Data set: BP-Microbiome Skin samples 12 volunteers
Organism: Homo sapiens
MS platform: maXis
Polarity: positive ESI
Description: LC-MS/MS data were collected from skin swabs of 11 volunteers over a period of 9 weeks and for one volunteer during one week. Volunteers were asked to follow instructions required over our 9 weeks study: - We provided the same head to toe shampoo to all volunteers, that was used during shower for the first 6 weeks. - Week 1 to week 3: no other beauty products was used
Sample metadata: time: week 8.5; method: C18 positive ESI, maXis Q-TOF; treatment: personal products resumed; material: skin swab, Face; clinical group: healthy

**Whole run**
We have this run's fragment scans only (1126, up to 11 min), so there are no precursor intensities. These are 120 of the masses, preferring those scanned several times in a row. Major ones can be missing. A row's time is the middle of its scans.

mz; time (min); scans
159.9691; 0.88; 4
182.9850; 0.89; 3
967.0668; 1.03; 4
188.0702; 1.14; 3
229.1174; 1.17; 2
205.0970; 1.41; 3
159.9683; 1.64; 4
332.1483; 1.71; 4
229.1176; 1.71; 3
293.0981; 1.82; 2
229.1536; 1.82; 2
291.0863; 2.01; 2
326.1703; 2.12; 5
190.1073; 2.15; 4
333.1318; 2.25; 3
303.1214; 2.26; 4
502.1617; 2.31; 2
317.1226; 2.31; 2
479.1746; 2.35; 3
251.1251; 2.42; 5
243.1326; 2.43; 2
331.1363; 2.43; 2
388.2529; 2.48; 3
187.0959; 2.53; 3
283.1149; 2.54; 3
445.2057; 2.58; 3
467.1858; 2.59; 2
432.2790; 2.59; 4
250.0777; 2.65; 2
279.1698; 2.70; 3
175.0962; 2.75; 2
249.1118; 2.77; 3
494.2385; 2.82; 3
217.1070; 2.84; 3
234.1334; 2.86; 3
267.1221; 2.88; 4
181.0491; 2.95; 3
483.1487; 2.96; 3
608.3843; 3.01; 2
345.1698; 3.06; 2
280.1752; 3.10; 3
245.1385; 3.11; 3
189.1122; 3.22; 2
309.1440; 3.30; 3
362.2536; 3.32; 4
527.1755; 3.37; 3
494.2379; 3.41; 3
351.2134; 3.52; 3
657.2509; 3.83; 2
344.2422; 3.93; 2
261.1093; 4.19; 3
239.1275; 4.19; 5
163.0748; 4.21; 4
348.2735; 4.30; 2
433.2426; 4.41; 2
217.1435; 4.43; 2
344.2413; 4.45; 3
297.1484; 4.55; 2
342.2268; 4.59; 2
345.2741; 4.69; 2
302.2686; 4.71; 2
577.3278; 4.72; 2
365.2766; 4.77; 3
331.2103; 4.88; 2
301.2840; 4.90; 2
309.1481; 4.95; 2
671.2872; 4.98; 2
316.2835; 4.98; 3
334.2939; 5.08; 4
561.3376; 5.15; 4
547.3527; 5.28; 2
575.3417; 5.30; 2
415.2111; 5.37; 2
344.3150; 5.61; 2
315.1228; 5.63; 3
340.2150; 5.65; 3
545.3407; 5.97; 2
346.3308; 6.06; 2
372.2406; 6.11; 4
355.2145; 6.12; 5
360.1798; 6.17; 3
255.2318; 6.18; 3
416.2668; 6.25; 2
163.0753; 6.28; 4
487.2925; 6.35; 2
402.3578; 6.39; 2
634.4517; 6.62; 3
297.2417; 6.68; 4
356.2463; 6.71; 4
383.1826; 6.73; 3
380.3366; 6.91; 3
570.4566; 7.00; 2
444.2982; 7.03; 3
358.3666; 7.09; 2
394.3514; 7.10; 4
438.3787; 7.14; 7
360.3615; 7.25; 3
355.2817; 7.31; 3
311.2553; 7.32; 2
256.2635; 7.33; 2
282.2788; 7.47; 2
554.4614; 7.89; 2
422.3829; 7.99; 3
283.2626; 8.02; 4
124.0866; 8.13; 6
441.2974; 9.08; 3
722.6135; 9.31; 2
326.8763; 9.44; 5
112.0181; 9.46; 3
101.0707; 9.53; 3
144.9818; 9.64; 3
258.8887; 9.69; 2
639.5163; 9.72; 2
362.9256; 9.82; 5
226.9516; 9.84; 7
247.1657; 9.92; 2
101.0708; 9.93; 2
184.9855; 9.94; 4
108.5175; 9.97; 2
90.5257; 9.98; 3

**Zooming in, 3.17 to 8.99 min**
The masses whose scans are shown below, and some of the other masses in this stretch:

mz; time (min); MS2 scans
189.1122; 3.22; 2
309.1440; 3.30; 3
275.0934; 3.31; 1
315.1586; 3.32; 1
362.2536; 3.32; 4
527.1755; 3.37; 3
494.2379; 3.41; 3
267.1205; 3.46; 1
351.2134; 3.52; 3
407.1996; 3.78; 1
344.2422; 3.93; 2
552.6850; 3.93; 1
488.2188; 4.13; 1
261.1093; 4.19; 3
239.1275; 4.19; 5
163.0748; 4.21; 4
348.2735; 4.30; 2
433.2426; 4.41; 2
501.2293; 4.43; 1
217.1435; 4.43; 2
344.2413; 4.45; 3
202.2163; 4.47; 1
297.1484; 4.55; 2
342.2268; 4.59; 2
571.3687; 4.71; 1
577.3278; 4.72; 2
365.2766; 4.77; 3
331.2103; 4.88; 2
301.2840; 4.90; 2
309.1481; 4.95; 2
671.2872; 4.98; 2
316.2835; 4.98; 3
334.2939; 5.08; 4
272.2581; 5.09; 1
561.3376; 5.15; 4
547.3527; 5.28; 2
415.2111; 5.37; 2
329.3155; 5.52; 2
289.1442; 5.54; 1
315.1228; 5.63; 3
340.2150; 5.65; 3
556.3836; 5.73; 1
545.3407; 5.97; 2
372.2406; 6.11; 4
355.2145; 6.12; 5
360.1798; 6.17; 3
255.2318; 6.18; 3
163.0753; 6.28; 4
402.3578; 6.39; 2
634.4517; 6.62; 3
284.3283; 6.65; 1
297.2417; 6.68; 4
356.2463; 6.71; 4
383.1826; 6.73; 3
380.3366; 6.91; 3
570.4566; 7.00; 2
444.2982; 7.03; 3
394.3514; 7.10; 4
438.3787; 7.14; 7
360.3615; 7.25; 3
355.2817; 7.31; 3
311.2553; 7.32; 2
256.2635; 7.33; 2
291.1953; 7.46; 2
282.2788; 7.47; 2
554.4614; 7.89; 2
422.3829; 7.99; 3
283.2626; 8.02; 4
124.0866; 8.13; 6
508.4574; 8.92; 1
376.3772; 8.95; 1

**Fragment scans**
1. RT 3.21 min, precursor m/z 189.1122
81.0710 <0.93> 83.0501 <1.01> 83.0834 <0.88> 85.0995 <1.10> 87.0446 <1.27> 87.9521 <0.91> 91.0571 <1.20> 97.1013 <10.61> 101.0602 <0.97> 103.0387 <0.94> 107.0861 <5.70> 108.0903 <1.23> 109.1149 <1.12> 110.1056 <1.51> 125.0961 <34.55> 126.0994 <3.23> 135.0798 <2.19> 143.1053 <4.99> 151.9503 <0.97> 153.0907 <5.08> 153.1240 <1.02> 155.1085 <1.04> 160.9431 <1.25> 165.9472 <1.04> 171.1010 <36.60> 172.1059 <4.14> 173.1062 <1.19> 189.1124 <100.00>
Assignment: Putatively Azelaic acid (C9H16O4, [M+H]+): O=C(O)CCCCCCCC(=O)O In shorthand, FA 9:1;O2. Class: Fatty Acyls.
Peaks: 189.1124: precursor; 171.1010: C9H15O3+ (loss of H2O); 153.0907: C9H13O2+ (loss of 2 H2O); 143.1053: C8H15O2+ (loss of CH2O2); 135.0798: C9H11O+ (loss of 3 H2O); 125.0961: C8H13O+ (loss of CH2O2 + H2O); 107.0861: C8H11+; 97.1013: C7H13+ (loss of C2H4O4)

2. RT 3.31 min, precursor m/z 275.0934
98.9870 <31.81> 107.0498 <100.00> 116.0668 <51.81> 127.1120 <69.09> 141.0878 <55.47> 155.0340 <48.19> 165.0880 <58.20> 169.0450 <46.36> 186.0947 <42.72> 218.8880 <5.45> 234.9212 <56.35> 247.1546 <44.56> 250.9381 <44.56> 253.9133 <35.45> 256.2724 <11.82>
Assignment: Ion formula probably C15H15O5+. This scan alone may not settle the call. Some main peaks are unassigned, so the spectrum may be mixed.

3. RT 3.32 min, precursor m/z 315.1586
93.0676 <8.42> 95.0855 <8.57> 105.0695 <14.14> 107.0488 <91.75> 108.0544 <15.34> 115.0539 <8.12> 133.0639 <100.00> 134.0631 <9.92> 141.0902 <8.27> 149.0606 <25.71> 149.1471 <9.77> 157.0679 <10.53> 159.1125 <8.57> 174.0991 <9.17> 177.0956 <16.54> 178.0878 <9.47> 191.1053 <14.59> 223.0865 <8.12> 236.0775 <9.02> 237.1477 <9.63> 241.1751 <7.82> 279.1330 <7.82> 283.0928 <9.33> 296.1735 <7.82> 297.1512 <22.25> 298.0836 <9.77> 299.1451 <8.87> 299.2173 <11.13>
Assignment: Composition C19H23O4+; not identified further. Possibly formed in the source. Estimated probability 1.00.
Peaks: 191.1053: C12H15O2+; 149.0606: C9H9O2+; 141.0902: C8H13O2+; 133.0639: C9H9O+; 115.0539: C9H7+; 107.0488: C7H7O+; 105.0695: C8H9+; 95.0855: C7H11+

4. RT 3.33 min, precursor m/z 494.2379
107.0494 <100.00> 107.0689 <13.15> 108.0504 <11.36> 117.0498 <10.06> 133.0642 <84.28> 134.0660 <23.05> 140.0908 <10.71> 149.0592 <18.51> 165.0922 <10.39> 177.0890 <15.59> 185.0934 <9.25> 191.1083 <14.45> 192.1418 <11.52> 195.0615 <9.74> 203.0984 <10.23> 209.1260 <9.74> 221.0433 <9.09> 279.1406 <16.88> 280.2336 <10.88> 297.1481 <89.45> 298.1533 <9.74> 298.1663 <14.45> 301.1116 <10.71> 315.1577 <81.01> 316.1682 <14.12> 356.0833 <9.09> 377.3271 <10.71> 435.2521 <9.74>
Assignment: C25H32O9, [M+NH4]+: 1,7-bis(4-hydroxyphenyl)-5-[(2R,3R,4S,5S,6R)-3,4,5-trihydroxy-6-(hydroxymethyl)oxan-2-yl]oxyheptan-3-one or an isomer (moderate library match). OCC1OC(OC(CCc2ccc(O)cc2)CC(=O)CCc2ccc(O)cc2)C(O)C(O)C1O. Compound class: Phenylpropanoids and polyketides > Diarylheptanoids.
Peaks: 315.1577: C19H23O4+; 297.1481: C19H21O3+; 165.0922: C10H13O2+; 149.0592: C9H9O2+; 133.0642: C9H9O+; 107.0494: C7H7O+

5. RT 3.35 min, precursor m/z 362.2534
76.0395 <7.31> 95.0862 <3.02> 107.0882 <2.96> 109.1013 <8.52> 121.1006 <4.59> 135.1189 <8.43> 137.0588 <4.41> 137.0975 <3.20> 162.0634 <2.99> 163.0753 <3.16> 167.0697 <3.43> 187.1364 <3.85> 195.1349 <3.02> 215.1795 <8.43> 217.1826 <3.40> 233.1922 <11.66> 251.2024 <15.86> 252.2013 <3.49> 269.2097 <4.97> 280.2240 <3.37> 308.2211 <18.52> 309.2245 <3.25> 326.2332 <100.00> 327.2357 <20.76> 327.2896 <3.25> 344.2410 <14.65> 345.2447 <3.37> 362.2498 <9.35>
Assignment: C18H36NO6+; most likely C18H35NO6 as [M+H]+. No structure assigned. Estimated probability 0.96. Class: Carboxylic acids and derivatives.
Peaks: 362.2498: precursor; 344.2410: C18H34NO5+ (loss of H2O); 326.2332: C18H32NO4+ (loss of 2 H2O); 308.2211: C18H30NO3+ (loss of 3 H2O); 269.2097: C16H29O3+ (loss of C2H7NO3); 251.2024: C16H27O2+; 215.1795: C16H23+; 137.0588: C8H9O2+; 121.1006: C9H13+; 109.1013: C8H13+; 76.0395: C2H6NO2+
Possible structures for C18H35NO6 [M+H]+ (probability): O=C(O)CNC(=O)CCCCCCCC(O)C(O)CCCCCCO (in silico): 17%; not listed: 83%

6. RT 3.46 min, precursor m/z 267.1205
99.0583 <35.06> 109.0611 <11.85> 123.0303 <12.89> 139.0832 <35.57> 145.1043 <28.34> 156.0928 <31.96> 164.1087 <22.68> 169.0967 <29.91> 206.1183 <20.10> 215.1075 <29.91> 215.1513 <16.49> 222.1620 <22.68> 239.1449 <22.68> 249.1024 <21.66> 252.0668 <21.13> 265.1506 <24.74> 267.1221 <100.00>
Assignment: Composition C12H20NaO5+; not identified further. Another ion of the same compound would help confirm this. Some main peaks are unassigned, so the spectrum may be mixed.

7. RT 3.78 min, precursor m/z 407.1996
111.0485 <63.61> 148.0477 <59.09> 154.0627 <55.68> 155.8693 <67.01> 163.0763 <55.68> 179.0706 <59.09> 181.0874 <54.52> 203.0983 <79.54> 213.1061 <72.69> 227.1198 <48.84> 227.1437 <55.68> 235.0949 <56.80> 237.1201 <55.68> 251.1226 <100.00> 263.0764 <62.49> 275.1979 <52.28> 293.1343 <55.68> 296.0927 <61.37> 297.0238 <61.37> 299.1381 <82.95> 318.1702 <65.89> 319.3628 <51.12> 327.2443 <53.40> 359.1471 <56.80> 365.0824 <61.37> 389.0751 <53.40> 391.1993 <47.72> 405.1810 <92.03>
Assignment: Precursor loses SO3 to 327.2443. Candidate ion formulas, none certain: C21H28FN2O5+, score 0.24.

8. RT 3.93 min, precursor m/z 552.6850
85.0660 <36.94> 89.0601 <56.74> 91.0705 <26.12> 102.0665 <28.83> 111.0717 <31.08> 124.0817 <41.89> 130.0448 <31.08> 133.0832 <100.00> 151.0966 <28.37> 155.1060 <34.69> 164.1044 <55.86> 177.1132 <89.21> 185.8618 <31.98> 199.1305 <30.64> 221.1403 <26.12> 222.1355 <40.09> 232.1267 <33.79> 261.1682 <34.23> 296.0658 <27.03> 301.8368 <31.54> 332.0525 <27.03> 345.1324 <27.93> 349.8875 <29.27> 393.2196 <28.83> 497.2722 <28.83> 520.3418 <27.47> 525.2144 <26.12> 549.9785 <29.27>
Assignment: By mass alone: 89.0601 C4H9O2+, 85.0660 C5H9O+. Possible markers: 89.0601 (polyethylene glycol unit).

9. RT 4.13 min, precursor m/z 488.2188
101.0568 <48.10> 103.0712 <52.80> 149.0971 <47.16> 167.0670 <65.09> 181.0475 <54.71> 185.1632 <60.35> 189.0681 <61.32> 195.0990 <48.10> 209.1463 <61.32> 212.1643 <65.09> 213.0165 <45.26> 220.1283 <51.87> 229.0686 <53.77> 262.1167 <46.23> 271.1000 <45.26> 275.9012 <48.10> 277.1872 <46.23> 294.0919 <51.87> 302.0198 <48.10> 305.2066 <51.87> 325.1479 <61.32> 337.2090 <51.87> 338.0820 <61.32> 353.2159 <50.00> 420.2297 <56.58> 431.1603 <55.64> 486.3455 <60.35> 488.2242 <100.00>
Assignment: Best formula C26H26FN7O2 as [M+H]+; not identified further.
Peaks: 488.2242: precursor; 431.1603: C23H20FN6O2+ (loss of C3H7N); 338.0820: C15H9FN7O2+; 325.1479: C18H18FN4O+; 220.1283: C9H14N7+; 209.1463: C12H18FN2+; 189.0681: C15H9+

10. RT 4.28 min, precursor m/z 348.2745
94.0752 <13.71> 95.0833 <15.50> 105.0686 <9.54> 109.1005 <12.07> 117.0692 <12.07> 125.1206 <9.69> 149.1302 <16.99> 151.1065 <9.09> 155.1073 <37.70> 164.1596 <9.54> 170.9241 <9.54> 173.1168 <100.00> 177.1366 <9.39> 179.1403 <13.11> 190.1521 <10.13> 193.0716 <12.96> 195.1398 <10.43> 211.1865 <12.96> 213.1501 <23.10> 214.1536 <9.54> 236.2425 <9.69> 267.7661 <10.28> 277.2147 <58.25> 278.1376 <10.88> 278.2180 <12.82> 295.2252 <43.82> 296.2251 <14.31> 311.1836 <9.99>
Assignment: Composition C18H38NO5+; not identified further. Estimated probability 0.96.
Peaks: 295.2252: C18H31O3+ (loss of 2 H2O + NH3); 277.2147: C18H29O2+; 173.1168: C9H17O3+; 155.1073: C9H15O2+; 117.0692: C9H9+; 109.1005: C8H13+; 105.0686: C8H9+

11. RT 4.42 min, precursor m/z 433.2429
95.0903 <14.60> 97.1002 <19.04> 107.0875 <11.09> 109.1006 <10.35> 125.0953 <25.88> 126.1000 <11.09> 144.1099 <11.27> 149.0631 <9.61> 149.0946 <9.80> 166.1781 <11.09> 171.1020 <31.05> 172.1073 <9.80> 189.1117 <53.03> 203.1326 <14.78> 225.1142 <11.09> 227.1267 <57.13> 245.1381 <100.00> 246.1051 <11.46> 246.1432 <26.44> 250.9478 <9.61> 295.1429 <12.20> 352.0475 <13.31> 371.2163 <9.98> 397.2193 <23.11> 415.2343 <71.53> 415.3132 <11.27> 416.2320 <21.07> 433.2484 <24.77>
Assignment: Ion formula probably C21H37O9+.
Peaks: 415.2343: C21H35O8+ (loss of H2O); 397.2193: C21H33O7+ (loss of 2 H2O); 245.1381: C12H21O5+; 227.1267: C12H19O4+; 189.1117: C9H17O4+; 171.1020: C9H15O3+; 149.0946: C10H13O+; 125.0953: C8H13O+; 109.1006: C8H13+; 97.1002: C7H13+

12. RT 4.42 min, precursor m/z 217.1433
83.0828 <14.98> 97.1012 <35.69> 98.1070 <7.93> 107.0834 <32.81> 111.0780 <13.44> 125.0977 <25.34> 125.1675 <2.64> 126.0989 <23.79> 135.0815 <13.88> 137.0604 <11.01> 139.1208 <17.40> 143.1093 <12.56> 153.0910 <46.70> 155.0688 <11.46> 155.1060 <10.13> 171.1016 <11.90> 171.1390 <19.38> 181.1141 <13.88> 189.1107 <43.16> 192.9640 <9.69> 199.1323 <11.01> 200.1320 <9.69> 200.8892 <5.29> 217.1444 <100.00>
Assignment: C11H21O4+; most likely C11H20O4 as [M+H]+. No structure assigned. Estimated probability 0.93.
Peaks: 217.1444: precursor; 199.1323: C11H19O3+ (loss of H2O); 189.1107: C9H17O4+ (loss of C2H4); 171.1390: C10H19O2+ (loss of CH2O2); 171.1016: C9H15O3+ (loss of C2H6O); 155.1060: C9H15O2+ (loss of C2H6O2); 155.0688: C8H11O3+; 153.0910: C9H13O2+; 137.0604: C8H9O2+; 135.0815: C9H11O+; 97.1012: C7H13+
Possible structures for C11H20O4 [M+H]+ (probability): azelaic acid monoethyl ester, CCOC(=O)CCCCCCCC(=O)O: 52%; not listed: 48%

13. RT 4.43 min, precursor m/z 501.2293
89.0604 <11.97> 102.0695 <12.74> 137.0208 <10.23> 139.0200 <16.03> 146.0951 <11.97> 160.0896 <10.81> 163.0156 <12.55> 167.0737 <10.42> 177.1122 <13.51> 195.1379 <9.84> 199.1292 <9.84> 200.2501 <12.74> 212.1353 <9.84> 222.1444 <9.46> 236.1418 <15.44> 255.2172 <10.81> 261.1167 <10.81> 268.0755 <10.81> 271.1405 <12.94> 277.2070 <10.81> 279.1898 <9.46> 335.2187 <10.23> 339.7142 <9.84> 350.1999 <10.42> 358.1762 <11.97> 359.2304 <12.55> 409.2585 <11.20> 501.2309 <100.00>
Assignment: Ion formula probably C22H38NaO11+. Another ion of the same compound would help confirm this.

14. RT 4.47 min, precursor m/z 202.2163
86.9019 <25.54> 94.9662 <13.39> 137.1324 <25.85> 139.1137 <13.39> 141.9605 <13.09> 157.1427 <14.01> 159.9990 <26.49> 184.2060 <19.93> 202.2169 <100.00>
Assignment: Ion formula probably C12H28NO+.

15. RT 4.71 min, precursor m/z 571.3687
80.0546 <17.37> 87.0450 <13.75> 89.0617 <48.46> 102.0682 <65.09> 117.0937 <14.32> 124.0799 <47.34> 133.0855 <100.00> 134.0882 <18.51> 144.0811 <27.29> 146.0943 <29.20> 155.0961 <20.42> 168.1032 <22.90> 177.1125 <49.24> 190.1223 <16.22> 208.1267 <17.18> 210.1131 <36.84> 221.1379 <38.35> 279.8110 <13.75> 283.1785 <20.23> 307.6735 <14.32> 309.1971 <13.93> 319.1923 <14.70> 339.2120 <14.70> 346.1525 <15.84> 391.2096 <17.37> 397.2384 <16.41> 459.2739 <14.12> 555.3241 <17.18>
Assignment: By mass alone: 168.1032 C9H14NO2+, 144.0811 C10H10N+, 87.0450 C4H7O2+.

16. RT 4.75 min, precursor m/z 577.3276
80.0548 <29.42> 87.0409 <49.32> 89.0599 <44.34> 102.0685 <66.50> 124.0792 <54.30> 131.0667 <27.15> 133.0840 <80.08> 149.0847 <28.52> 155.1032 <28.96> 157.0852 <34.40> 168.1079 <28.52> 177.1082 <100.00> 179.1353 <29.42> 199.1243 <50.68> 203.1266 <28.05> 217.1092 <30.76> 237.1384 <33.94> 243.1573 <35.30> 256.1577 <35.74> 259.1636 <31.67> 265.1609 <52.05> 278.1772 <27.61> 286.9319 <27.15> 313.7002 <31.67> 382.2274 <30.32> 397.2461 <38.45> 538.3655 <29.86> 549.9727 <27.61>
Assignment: By mass alone: 89.0599 C4H9O2+. Possible markers: 89.0599 (polyethylene glycol unit).

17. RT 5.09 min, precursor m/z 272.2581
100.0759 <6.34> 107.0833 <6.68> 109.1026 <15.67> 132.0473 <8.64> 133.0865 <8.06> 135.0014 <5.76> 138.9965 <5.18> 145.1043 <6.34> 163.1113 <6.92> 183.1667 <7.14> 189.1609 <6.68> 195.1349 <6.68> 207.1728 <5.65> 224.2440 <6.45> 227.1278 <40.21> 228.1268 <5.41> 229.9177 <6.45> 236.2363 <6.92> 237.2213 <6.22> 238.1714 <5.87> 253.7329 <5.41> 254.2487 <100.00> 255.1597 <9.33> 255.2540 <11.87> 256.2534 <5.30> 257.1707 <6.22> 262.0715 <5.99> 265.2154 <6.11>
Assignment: Composition C16H34NO2+; not identified further. Estimated probability 0.95.
Peaks: 254.2487: C16H32NO+ (loss of H2O); 237.2213: C16H29O+ (loss of H2O + NH3); 236.2363: C16H30N+ (loss of 2 H2O); 100.0759: C5H10NO+

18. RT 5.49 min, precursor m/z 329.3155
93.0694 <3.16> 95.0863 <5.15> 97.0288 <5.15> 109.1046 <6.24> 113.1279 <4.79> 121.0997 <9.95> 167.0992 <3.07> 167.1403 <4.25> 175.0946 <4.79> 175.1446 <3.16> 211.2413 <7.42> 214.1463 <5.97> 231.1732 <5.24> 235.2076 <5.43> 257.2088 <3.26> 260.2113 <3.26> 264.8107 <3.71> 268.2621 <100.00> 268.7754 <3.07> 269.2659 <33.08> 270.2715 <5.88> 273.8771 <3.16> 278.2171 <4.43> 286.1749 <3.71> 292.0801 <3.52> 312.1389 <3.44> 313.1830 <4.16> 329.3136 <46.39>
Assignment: C19H41N2O2+; most likely C19H40N2O2 as [M+H]+. No structure assigned. Estimated probability 0.95.
Peaks: 329.3136: precursor; 268.2621: C17H34NO+ (loss of C2H7NO); 211.2413: C15H31+; 121.0997: C9H13+; 97.0288: C5H5O2+; 95.0863: C7H11+
Possible structures for C19H40N2O2 [M+H]+ (probability): N,N-dimethyl-3-(tetradecanoylamino)propan-1-amine oxide, CCCCCCCCCCCCCC(=O)NCCC[N+](C)(C)[O-]: 29%; 6-(2-hydroxyethylamino)-N-undecylhexanamide, CCCCCCCCCCCNC(=O)CCCCCNCCO: 3%; not listed: 68%

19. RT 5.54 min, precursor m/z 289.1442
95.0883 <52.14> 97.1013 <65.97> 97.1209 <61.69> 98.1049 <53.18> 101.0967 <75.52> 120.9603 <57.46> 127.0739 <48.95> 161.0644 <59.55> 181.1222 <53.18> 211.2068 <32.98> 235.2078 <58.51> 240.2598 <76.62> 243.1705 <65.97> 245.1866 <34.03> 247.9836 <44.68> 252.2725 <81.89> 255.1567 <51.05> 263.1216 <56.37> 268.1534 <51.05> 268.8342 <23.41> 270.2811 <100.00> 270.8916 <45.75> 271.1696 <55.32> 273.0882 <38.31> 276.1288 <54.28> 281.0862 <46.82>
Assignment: Precursor loses H2S to 255.1567. By mass alone: 97.1013 C7H13+.

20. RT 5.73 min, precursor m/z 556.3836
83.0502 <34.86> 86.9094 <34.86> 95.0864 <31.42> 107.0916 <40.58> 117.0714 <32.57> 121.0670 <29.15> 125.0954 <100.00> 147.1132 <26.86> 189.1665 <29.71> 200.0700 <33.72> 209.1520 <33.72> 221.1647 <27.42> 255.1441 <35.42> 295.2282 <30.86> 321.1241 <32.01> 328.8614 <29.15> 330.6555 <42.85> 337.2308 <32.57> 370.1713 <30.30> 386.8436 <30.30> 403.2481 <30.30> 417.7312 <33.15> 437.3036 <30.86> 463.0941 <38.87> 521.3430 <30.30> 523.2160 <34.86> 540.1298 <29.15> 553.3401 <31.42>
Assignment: Precursor loses H2O + NH3 to 521.3430. By mass alone: 95.0864 C7H11+, 83.0502 C5H7O+.

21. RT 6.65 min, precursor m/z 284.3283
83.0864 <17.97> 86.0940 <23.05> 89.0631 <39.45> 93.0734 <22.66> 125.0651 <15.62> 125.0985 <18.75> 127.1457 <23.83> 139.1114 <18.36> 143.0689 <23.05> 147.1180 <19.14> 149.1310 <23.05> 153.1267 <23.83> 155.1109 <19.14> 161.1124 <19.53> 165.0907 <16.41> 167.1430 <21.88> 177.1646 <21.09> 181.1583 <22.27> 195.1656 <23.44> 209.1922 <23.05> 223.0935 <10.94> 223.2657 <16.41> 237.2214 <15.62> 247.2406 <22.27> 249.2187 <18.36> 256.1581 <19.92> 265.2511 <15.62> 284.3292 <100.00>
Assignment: By mass alone: 83.0864 C6H11+.

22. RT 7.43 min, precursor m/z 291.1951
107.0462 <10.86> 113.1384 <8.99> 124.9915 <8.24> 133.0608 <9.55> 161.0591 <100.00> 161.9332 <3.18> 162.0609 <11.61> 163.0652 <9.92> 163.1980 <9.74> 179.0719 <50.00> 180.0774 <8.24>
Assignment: Level 2: Octinoxate | C18H26O3 | [M+H]+ | CCCCC(CC)COC(=O)C=Cc1ccc(OC)cc1. (Phenylpropanoids and polyketides > Cinnamic acids and derivatives).
Peaks: 161.0591: C10H9O2+ (piece *C(=O)C=Cc1ccc(OC)cc1)

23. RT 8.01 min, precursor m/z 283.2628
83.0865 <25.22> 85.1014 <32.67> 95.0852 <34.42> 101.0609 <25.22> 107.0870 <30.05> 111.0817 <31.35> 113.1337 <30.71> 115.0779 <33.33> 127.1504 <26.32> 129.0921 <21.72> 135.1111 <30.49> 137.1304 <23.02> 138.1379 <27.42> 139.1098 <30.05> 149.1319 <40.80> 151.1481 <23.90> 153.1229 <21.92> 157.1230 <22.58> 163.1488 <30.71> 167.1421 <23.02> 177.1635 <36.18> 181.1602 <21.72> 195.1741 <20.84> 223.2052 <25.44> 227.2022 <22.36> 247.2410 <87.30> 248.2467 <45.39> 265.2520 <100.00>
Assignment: Composition C18H35O2+; not identified further. Estimated probability 0.99.
Peaks: 265.2520: C18H33O+ (loss of H2O); 247.2410: C18H31+ (loss of 2 H2O); 227.2022: C14H27O2+ (loss of C4H8); 223.2052: C15H27O+ (loss of C3H8O); 195.1741: C13H23O+ (loss of C5H12O); 167.1421: C11H19O+; 157.1230: C9H17O2+; 151.1481: C11H19+; 149.1319: C11H17+; 129.0921: C7H13O2+; 113.1337: C8H17+; 111.0817: C7H11O+; 101.0609: C5H9O2+; 95.0852: C7H11+; 85.1014: C6H13+; 83.0865: C6H11+

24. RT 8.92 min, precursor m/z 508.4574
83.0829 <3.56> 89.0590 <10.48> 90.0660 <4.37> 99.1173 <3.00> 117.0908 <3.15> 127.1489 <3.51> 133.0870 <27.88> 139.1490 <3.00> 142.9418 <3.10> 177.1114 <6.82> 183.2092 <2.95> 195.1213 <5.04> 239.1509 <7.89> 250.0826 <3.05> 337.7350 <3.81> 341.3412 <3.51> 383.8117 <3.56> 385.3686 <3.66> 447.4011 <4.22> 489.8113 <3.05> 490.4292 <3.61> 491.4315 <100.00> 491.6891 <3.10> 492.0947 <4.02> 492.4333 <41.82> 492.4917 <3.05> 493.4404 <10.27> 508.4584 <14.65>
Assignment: C28H62NO6+; most likely C28H58O6 as [M+NH4]+. No structure assigned. Estimated probability 0.95. Class: Organooxygen compounds.
Peaks: 508.4584: precursor; 491.4315: C28H59O6+ (loss of NH3); 447.4011: C26H55O5+ (loss of C2H7NO); 195.1213: C8H19O5+
Possible structures for C28H58O6 [M+NH4]+ (probability): 2-[2-[2-[2-(2-octadecoxyethoxy)ethoxy]ethoxy]ethoxy]ethanol, CCCCCCCCCCCCCCCCCCOCCOCCOCCOCCOCCO: 44%; not listed: 56%

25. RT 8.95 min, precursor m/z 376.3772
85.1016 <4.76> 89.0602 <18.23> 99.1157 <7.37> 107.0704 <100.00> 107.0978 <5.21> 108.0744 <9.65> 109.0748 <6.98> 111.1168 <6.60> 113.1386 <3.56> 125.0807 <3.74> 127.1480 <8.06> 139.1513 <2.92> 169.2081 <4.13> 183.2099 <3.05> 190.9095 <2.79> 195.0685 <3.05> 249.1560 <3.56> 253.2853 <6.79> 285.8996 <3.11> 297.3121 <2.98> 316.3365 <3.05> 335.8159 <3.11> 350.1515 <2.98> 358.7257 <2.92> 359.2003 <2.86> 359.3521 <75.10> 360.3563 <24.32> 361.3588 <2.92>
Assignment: C22H50NO3+; most likely C22H46O3 as [M+NH4]+. No structure assigned. Estimated probability 0.94.
Peaks: 359.3521: C22H47O3+ (loss of NH3); 127.1480: C9H19+; 111.1168: C8H15+; 107.0704: C4H11O3+; 99.1157: C7H15+; 85.1016: C6H13+
Possible structures for C22H46O3 [M+NH4]+ (probability): 2-(2-octadecoxyethoxy)ethanol, CCCCCCCCCCCCCCCCCCOCCOCCO: 43%; 2-[2-(16-methylheptadecoxy)ethoxy]ethanol, CC(C)CCCCCCCCCCCCCCCOCCOCCO: 3%; not listed: 54%

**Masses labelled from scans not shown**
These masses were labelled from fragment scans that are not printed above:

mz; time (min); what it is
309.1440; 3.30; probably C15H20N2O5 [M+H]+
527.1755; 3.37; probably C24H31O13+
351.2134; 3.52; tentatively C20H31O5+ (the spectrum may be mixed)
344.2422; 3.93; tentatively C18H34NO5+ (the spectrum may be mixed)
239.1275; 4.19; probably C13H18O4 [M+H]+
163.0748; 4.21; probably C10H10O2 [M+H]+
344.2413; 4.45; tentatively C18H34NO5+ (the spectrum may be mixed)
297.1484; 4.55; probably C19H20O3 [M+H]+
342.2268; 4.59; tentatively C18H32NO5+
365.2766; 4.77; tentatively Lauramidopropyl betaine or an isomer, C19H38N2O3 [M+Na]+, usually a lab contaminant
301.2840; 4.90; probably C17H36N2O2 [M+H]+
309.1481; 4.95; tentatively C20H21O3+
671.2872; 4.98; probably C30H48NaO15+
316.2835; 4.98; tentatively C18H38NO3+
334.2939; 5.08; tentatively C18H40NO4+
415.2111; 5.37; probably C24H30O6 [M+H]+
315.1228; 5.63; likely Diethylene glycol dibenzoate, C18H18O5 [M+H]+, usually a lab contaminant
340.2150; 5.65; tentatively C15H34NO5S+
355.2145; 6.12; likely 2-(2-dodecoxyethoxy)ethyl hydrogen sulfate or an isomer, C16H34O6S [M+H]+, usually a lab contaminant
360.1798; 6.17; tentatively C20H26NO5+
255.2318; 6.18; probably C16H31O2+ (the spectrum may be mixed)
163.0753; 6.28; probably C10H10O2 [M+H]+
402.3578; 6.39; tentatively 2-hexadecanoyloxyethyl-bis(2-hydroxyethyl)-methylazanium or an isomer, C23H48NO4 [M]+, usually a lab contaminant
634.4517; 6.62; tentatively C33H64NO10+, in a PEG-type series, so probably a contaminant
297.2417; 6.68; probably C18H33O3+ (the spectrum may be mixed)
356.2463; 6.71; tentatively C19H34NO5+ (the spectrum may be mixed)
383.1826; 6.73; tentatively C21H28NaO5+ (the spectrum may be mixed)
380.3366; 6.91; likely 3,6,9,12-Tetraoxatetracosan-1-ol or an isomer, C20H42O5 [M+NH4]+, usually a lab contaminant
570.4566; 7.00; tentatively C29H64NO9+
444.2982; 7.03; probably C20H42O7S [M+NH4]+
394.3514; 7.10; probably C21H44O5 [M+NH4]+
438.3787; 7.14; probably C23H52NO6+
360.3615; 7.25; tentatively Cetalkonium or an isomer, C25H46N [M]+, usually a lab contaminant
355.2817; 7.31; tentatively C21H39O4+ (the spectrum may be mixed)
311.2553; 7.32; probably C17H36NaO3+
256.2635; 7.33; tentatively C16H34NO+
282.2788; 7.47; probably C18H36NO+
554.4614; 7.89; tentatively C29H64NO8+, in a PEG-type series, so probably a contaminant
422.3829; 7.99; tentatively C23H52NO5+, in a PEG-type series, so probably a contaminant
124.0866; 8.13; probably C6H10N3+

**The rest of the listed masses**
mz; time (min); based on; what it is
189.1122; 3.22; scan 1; putatively Azelaic acid, C9H16O4 [M+H]+
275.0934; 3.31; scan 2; tentatively C15H15O5+ (the spectrum may be mixed)
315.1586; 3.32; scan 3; C19H23O4+
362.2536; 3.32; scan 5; probably C18H35NO6 [M+H]+
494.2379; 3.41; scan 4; tentatively 1,7-bis(4-hydroxyphenyl)-5-[(2R,3R,4S,5S,6R)-3,4,5-trihydroxy-6-(hydroxymethyl)oxan-2-yl]oxyheptan-3-one or an isomer, C25H32O9 [M+NH4]+
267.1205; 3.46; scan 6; probably C12H20NaO5+ (the spectrum may be mixed)
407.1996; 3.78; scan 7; no label
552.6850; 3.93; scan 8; no label
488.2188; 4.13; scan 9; probably C26H26FN7O2 [M+H]+
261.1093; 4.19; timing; probably [M+Na]+ of the molecule that gives 239.1275 (C13H18O4)
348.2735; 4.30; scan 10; C18H38NO5+
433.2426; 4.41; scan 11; tentatively C21H37O9+
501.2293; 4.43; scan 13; tentatively C22H38NaO11+
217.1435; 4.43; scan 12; probably C11H20O4 [M+H]+
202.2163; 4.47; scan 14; tentatively C12H28NO+
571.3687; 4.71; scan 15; no label
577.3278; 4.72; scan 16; no label
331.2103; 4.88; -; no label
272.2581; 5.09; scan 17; C16H34NO2+
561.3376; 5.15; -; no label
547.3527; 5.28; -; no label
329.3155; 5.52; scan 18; probably C19H40N2O2 [M+H]+
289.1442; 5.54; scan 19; no label
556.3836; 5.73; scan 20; no label
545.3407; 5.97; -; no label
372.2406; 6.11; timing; probably [M+NH4]+ of the molecule that gives 355.2145 (likely 2-(2-dodecoxyethoxy)ethyl hydrogen sulfate or an isomer), usually a lab contaminant
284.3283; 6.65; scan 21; no label
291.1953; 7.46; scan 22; putatively Octinoxate, C18H26O3 [M+H]+, usually a lab contaminant
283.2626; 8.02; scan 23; C18H35O2+
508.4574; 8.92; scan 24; probably C28H58O6 [M+NH4]+
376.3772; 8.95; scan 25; probably C22H46O3 [M+NH4]+

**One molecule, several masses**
- At 4.19 min, 2 masses probably come from one molecule, C13H18O4: 239.1275 [M+H]+ and 261.1093 [M+Na]+.
- At 6.12 min, 2 masses probably come from one molecule, likely 2-(2-dodecoxyethoxy)ethyl hydrogen sulfate or an isomer (C16H34O6S), usually a lab contaminant: 355.2145 [M+H]+ and 372.2406 [M+NH4]+.